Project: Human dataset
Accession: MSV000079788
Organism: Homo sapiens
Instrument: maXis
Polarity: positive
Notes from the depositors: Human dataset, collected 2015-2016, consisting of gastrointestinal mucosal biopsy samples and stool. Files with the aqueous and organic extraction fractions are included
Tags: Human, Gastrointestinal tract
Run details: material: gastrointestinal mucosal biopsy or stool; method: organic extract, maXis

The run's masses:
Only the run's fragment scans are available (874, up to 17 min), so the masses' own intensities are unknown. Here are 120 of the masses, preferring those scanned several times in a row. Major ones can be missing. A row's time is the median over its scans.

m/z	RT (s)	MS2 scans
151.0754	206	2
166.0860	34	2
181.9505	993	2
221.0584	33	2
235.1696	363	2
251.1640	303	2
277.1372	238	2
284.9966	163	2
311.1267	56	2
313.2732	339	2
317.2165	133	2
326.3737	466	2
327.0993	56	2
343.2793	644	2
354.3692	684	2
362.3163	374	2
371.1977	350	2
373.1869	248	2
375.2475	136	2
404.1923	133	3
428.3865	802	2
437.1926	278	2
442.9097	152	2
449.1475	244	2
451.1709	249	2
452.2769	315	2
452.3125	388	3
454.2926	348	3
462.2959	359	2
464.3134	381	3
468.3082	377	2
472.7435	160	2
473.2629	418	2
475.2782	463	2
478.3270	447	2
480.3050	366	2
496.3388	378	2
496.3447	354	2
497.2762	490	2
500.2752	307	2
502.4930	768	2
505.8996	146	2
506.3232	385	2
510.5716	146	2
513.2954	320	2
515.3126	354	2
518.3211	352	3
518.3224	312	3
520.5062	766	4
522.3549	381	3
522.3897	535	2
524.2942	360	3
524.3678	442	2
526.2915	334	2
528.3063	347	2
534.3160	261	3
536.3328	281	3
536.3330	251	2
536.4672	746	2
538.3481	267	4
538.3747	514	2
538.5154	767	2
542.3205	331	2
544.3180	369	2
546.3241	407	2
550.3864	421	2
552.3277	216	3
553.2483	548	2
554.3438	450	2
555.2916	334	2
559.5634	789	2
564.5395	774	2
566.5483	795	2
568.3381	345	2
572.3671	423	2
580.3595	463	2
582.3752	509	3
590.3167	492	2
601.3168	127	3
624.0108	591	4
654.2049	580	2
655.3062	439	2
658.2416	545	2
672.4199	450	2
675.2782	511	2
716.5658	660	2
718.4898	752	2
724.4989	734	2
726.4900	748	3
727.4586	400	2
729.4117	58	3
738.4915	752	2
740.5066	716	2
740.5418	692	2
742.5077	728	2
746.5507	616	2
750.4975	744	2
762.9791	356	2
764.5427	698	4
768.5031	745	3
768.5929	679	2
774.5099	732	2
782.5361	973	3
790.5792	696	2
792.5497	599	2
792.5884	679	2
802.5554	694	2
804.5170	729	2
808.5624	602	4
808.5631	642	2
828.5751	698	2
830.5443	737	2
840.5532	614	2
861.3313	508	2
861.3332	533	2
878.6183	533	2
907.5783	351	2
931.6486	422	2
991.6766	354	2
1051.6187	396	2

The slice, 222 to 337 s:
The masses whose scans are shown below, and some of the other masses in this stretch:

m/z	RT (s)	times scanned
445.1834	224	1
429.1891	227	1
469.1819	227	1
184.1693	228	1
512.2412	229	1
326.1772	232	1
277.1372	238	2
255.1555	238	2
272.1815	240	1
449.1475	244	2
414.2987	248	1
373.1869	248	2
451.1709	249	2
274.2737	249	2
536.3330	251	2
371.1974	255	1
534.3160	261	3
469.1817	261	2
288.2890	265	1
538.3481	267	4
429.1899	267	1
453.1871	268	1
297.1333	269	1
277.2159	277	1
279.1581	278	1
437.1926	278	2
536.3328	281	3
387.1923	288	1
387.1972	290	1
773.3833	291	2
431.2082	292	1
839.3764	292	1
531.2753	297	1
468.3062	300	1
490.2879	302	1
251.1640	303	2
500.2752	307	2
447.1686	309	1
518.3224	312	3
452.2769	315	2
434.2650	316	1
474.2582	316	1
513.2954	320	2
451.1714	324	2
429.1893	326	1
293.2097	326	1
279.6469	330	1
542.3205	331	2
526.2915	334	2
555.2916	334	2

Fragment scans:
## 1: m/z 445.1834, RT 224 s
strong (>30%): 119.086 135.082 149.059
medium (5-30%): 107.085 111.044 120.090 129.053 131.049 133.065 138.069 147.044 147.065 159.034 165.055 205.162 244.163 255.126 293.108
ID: Tentative composition C24H29O8+. This scan alone may not settle the call. Estimated probability 0.73.
Fragment ions:
107.085: C8H11+
111.044: C6H7O2+
119.086: C9H11+
129.053: C6H9O3+
131.049: C9H7O+
133.065: C9H9O+
147.044: C9H7O2+
147.065: C6H11O4+
149.059: C9H9O2+
165.055: C9H9O3+

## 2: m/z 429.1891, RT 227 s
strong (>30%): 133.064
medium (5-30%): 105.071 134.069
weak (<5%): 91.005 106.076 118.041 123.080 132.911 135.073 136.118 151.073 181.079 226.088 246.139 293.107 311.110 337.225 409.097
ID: Tentative composition C24H29O7+. Estimated probability 0.80.
Fragment ions:
105.071: C8H9+
123.080: C8H11O+
133.064: C9H9O+
151.073: C9H11O2+

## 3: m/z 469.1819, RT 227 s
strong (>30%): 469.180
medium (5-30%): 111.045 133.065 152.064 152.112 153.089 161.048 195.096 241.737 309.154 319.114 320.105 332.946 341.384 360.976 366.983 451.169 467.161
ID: Tentative composition C24H30NaO8+. This scan alone may not settle the call.

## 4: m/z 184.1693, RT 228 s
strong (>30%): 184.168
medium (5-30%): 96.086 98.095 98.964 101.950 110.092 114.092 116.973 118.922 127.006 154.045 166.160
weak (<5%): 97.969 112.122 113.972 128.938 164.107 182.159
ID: Ion C11H22NO+, likely [M+H]+ of C11H21NO; structure open.

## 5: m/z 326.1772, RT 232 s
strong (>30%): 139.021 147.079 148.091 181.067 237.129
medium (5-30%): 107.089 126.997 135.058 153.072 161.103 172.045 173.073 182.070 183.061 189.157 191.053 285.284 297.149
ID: Ion C17H28NO3S+, likely [M+H]+ of C17H27NO3S; structure open. This scan alone may not settle the call. Estimated probability 0.73.
Fragment ions:
139.021: C7H7OS+
147.079: C10H11O+
153.072: C9H13S+
181.067: C10H13OS+
237.129: C14H21OS+
297.149: C16H25O3S+

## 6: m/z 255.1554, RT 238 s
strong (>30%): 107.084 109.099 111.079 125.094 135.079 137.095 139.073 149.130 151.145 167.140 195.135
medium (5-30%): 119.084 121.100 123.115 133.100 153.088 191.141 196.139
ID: Tentative composition C14H23O4+. This scan alone may not settle the call. Estimated probability 0.78.
Fragment ions:
107.084: C8H11+
109.099: C8H13+
111.079: C7H11O+
119.084: C9H11+
121.100: C9H13+
123.115: C9H15+
125.094: C8H13O+
133.100: C10H13+
135.079: C9H11O+
137.095: C9H13O+
139.073: C8H11O2+
149.130: C11H17+
191.141: C13H19O+
195.135: C12H19O2+

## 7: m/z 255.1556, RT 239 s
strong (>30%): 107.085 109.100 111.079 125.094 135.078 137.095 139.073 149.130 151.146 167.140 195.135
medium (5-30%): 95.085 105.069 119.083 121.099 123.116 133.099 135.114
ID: Tentative composition C14H23O4+. This scan alone may not settle the call. Estimated probability 0.86.
Fragment ions:
95.085: C7H11+
105.069: C8H9+
107.085: C8H11+
109.100: C8H13+
111.079: C7H11O+
119.083: C9H11+
121.099: C9H13+
123.116: C9H15+
125.094: C8H13O+
133.099: C10H13+
135.078: C9H11O+
137.095: C9H13O+
139.073: C8H11O2+
149.130: C11H17+
151.146: C11H19+
195.135: C12H19O2+

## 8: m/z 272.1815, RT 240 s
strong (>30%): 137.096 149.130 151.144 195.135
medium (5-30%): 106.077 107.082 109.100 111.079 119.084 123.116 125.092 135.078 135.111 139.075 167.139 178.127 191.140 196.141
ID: Tentative composition C14H26NO4+. This ion alone may not settle the call. Much of the strong signal is not assigned to this ion.

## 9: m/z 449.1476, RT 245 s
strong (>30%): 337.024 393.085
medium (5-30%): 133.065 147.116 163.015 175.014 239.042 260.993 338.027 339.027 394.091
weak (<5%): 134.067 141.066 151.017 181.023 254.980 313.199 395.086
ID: Tentative composition C19H31O8P2+. This scan alone may not settle the call. Estimated probability 0.70.
Fragment ions:
133.065: C9H9O+
147.116: C11H15+
163.015: C5H8O4P+
175.014: C6H8O4P+
181.023: C5H10O5P+
239.042: C4H17O7P2+
254.980: C6H9O7P2+
260.993: C5H11O8P2+
337.024: C11H15O8P2+
393.085: C15H23O8P2+
Possible structures for C19H30O8P2 [M+H]+ (probability):
0.32 CC(C)(C)c1ccc(OP2(=O)OCC3(COP(=O)(O)OC3)CO2)c(C(C)(C)C)c1
0.68 something else

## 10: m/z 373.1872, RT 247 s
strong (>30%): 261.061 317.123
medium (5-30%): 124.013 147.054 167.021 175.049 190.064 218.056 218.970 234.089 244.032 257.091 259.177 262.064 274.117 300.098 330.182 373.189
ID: Ion C19H25N4O4+, likely [M+H]+ of C19H24N4O4; structure open. Estimated probability 0.83.
Fragment ions:
124.013: C4H2N3O2+
147.054: C8H7N2O+
175.049: C9H7N2O2+
190.064: C14H8N+
218.056: C10H8N3O3+
244.032: C11H6N3O4+
257.091: C14H13N2O3+
261.061: C11H9N4O4+
274.117: C14H16N3O3+
300.098: C15H14N3O4+
317.123: C15H17N4O4+
330.182: C18H24N3O3+
373.189: precursor

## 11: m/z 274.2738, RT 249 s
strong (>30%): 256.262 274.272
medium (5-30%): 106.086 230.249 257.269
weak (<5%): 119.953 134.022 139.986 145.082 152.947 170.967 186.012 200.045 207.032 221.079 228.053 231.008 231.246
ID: Tentative composition C16H36NO2+. Estimated probability 0.84.
Fragment ions:
106.086: C4H12NO2+
230.249: C14H32NO+
256.262: C16H34NO+
274.272: precursor
Possible structures (probability):
0.26 Palmitic acid, CCCCCCCCCCCCCCCC(=O)O as [M+NH4]+
0.03 Lauryldiethanolamine, CCCCCCCCCCCCN(CCO)CCO as [M+H]+
0.71 something else

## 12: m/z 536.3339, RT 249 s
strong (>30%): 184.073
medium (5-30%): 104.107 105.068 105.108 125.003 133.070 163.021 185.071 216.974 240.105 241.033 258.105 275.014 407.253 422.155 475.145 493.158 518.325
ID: Tentative composition C26H51NO8P+. Estimated probability 0.61.
Fragment ions:
104.107: C5H14NO+
105.068: C8H9+
407.253: C20H40O6P+
518.325: C26H49NO7P+

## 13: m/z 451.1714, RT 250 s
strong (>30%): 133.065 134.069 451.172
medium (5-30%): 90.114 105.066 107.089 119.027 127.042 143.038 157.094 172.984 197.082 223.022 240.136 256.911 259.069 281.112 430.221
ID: The ion is C24H28NaO7+. This ion alone may not settle the call.

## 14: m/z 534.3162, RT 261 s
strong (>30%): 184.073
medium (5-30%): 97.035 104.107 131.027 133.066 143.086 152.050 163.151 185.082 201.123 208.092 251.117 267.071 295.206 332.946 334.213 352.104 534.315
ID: Tentative composition C26H49NO8P+. Estimated probability 0.56.
Fragment ions:
104.107: C5H14NO+
133.066: C9H9O+
143.086: C11H11+
152.050: C11H6N+
185.082: C9H13O4+
334.213: C16H33NO4P+
534.315: precursor

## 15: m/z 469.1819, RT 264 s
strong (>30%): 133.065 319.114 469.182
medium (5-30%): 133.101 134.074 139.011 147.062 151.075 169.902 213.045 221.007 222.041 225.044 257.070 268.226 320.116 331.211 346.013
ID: Tentative composition C24H30NaO8+. This scan alone may not settle the call. Estimated probability 0.69.
Fragment ions:
133.065: C9H9O+
133.101: C10H13+
151.075: C9H11O2+
469.182: precursor
Possible structures for C24H30O8 [M+Na]+ (probability):
0.16 Desaspidin, CCCC(=O)C1=C(O)C(Cc2c(OC)cc(O)c(C(=O)CCC)c2O)=C(O)C(C)(C)C1=O
0.03 Flavaspidic acid, CCCC(=O)C1=C(O)C(Cc2c(O)c(C)c(O)c(C(=O)CCC)c2O)=C(O)C(C)(C)C1=O
0.03 Phloraspidinol, CCCC(=O)c1c(O)cc(OC)c(Cc2c(O)c(C(=O)CCC)c(O)c(C)c2OC)c1O
0.78 something else

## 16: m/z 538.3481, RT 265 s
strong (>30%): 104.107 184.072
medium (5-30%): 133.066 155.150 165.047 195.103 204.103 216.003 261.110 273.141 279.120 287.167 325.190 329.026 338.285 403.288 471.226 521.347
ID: Tentative composition C26H53NO8P+. Estimated probability 0.56. Class: Glycerophospholipids.
Fragment ions:
104.107: C5H14NO+
133.066: C9H9O+
184.072: C5H15NO4P+
195.103: C11H15O3+
204.103: C12H14NO2+
279.120: C15H19O5+

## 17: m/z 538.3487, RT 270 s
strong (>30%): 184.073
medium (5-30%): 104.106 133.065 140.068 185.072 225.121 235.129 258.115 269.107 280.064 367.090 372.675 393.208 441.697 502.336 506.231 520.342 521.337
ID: Tentatively the lipid LPC 18:1;O (C26H52NO8P, [M+H]+). Estimated probability 0.61.
Fragment ions:
104.106: C5H14NO+
133.065: C9H9O+
184.073: C5H15NO4P+
520.342: C26H51NO7P+

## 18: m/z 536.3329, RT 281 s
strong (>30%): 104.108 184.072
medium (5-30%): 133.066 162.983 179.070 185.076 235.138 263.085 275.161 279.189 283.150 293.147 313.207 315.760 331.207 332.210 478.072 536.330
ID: Ion C26H51NO8P+, likely [M+H]+ of C26H50NO8P; structure open. Estimated probability 0.88. Class: Glycerophospholipids. This scan alone may not settle the call.
Fragment ions:
104.108: C5H14NO+
133.066: C9H9O+
179.070: C10H11O3+
184.072: C5H15NO4P+
275.161: C17H23O3+
283.150: C22H19+
536.330: precursor

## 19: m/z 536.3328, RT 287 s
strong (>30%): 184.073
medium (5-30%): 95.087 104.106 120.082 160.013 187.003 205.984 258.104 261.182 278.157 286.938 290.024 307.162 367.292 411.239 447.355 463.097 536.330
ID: Ion C26H51NO8P+, likely [M+H]+ of C26H50NO8P; structure open. This scan alone may not settle the call. Estimated probability 0.70.
Fragment ions:
95.087: C7H11+
104.106: C5H14NO+
205.984: C5H5NO6P+
261.182: C17H25O2+
367.292: C19H44O4P+
536.330: precursor

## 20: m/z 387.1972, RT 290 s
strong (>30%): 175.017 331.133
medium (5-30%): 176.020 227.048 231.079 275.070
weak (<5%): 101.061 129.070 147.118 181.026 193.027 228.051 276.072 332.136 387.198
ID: Tentative composition C19H32O6P+.

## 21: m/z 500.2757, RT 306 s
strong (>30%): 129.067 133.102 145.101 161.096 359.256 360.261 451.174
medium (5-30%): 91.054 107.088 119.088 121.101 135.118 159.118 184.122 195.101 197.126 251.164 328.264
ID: The ion is C25H43NO7P+. This scan alone may not settle the call. Estimated probability 0.96.
Fragment ions:
91.054: C7H7+
121.101: C9H13+
133.102: C10H13+
135.118: C10H15+
145.101: C11H13+
159.118: C12H15+
161.096: C11H13O+
195.101: C11H15O3+
251.164: C15H23O3+
328.264: C22H34NO+
359.256: C23H35O3+

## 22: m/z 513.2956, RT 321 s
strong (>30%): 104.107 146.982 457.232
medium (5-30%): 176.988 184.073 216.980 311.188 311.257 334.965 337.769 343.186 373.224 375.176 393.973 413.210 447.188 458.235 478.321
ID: Losses from the precursor: C4H8 to 457.232. By mass alone: 104.107 C5H14NO+. Commonly read as 104.107 (choline), though other structures fit.

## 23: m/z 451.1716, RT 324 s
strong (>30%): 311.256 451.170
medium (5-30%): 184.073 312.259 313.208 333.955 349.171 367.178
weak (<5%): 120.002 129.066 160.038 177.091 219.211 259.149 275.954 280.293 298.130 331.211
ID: Tentative composition C24H28NaO7+. This ion alone may not settle the call.

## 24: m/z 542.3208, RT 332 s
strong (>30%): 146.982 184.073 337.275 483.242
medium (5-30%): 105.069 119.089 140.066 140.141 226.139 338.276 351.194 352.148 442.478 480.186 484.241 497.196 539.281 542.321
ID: Tentatively the lipid LPC 18:2 (C26H50NO7P, [M+Na]+). This scan alone may not settle the call. Estimated probability 0.65.
Fragment ions:
105.069: C8H9+
140.066: C5H11NNaO2+
226.139: C10H21NNaO3+
337.275: C21H37O3+
351.194: C16H32O6P+
483.242: C23H41NaO7P+
484.241: C22H40NNaO7P+
542.321: precursor

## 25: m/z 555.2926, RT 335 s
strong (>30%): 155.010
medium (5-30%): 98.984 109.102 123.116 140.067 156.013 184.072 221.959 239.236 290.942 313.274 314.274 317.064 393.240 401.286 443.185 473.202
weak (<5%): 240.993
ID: Tentatively the lipid LPI 16:0 (C25H49O12P, [M+H-H2O]+). This scan alone may not settle the call. Estimated probability 0.69.
Fragment ions:
98.984: H4O4P+
109.102: C8H13+
123.116: C9H15+
155.010: C3H8O5P+
239.236: C16H31O+
313.274: C19H37O3+
317.064: C9H18O10P+
393.240: C19H38O6P+
401.286: C22H41O6+

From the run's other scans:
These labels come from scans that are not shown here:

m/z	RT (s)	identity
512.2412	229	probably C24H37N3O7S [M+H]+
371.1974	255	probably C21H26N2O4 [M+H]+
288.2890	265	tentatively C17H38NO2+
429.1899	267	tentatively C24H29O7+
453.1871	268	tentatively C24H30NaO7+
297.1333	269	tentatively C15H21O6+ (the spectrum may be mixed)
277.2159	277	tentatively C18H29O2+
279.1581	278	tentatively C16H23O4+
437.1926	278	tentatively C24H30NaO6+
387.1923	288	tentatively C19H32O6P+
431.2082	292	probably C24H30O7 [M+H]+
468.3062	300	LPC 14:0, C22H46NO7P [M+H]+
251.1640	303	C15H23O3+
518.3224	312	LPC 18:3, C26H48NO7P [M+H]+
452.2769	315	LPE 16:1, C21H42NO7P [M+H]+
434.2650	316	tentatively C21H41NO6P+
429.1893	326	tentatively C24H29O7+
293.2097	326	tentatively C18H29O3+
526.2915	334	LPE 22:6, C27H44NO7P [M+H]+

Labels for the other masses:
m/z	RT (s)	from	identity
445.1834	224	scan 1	tentatively C24H29O8+
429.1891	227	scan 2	tentatively C24H29O7+
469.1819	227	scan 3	tentatively C24H30NaO8+
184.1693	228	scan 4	probably C11H21NO [M+H]+
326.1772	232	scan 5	probably C17H27NO3S [M+H]+
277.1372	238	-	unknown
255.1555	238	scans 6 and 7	tentatively C14H23O4+
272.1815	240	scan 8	tentatively C14H26NO4+ (the spectrum may be mixed)
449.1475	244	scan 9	tentatively C19H31O8P2+
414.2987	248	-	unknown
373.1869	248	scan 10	probably C19H24N4O4 [M+H]+
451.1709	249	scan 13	probably C24H28NaO7+
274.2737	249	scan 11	tentatively C16H36NO2+
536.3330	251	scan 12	tentatively C26H51NO8P+
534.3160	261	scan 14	tentatively C26H49NO8P+
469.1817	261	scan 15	tentatively C24H30NaO8+
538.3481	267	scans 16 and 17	tentatively LPC 18:1;O, C26H52NO8P [M+H]+
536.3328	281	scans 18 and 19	probably C26H50NO8P [M+H]+
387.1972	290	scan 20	tentatively C19H32O6P+
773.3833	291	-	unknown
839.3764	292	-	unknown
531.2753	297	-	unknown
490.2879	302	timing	probably [M+Na]+ of the molecule that gives 468.3062 (LPC 14:0)
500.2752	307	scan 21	probably C25H43NO7P+
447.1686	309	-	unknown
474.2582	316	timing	probably [M+Na]+ of the molecule that gives 452.2769 (LPE 16:1)
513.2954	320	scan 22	unknown
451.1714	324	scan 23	tentatively C24H28NaO7+
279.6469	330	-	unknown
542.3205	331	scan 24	tentatively LPC 18:2, C26H50NO7P [M+Na]+
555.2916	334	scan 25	tentatively LPI 16:0, C25H49O12P [M+H-H2O]+

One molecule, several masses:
- At 300 s, 2 masses probably come from one molecule, LPC 14:0 (C22H46NO7P): 468.3062 [M+H]+ and 490.2879 [M+Na]+.
- At 315 s, 2 masses probably come from one molecule, LPE 16:1 (C21H42NO7P): 452.2769 [M+H]+ and 474.2582 [M+Na]+.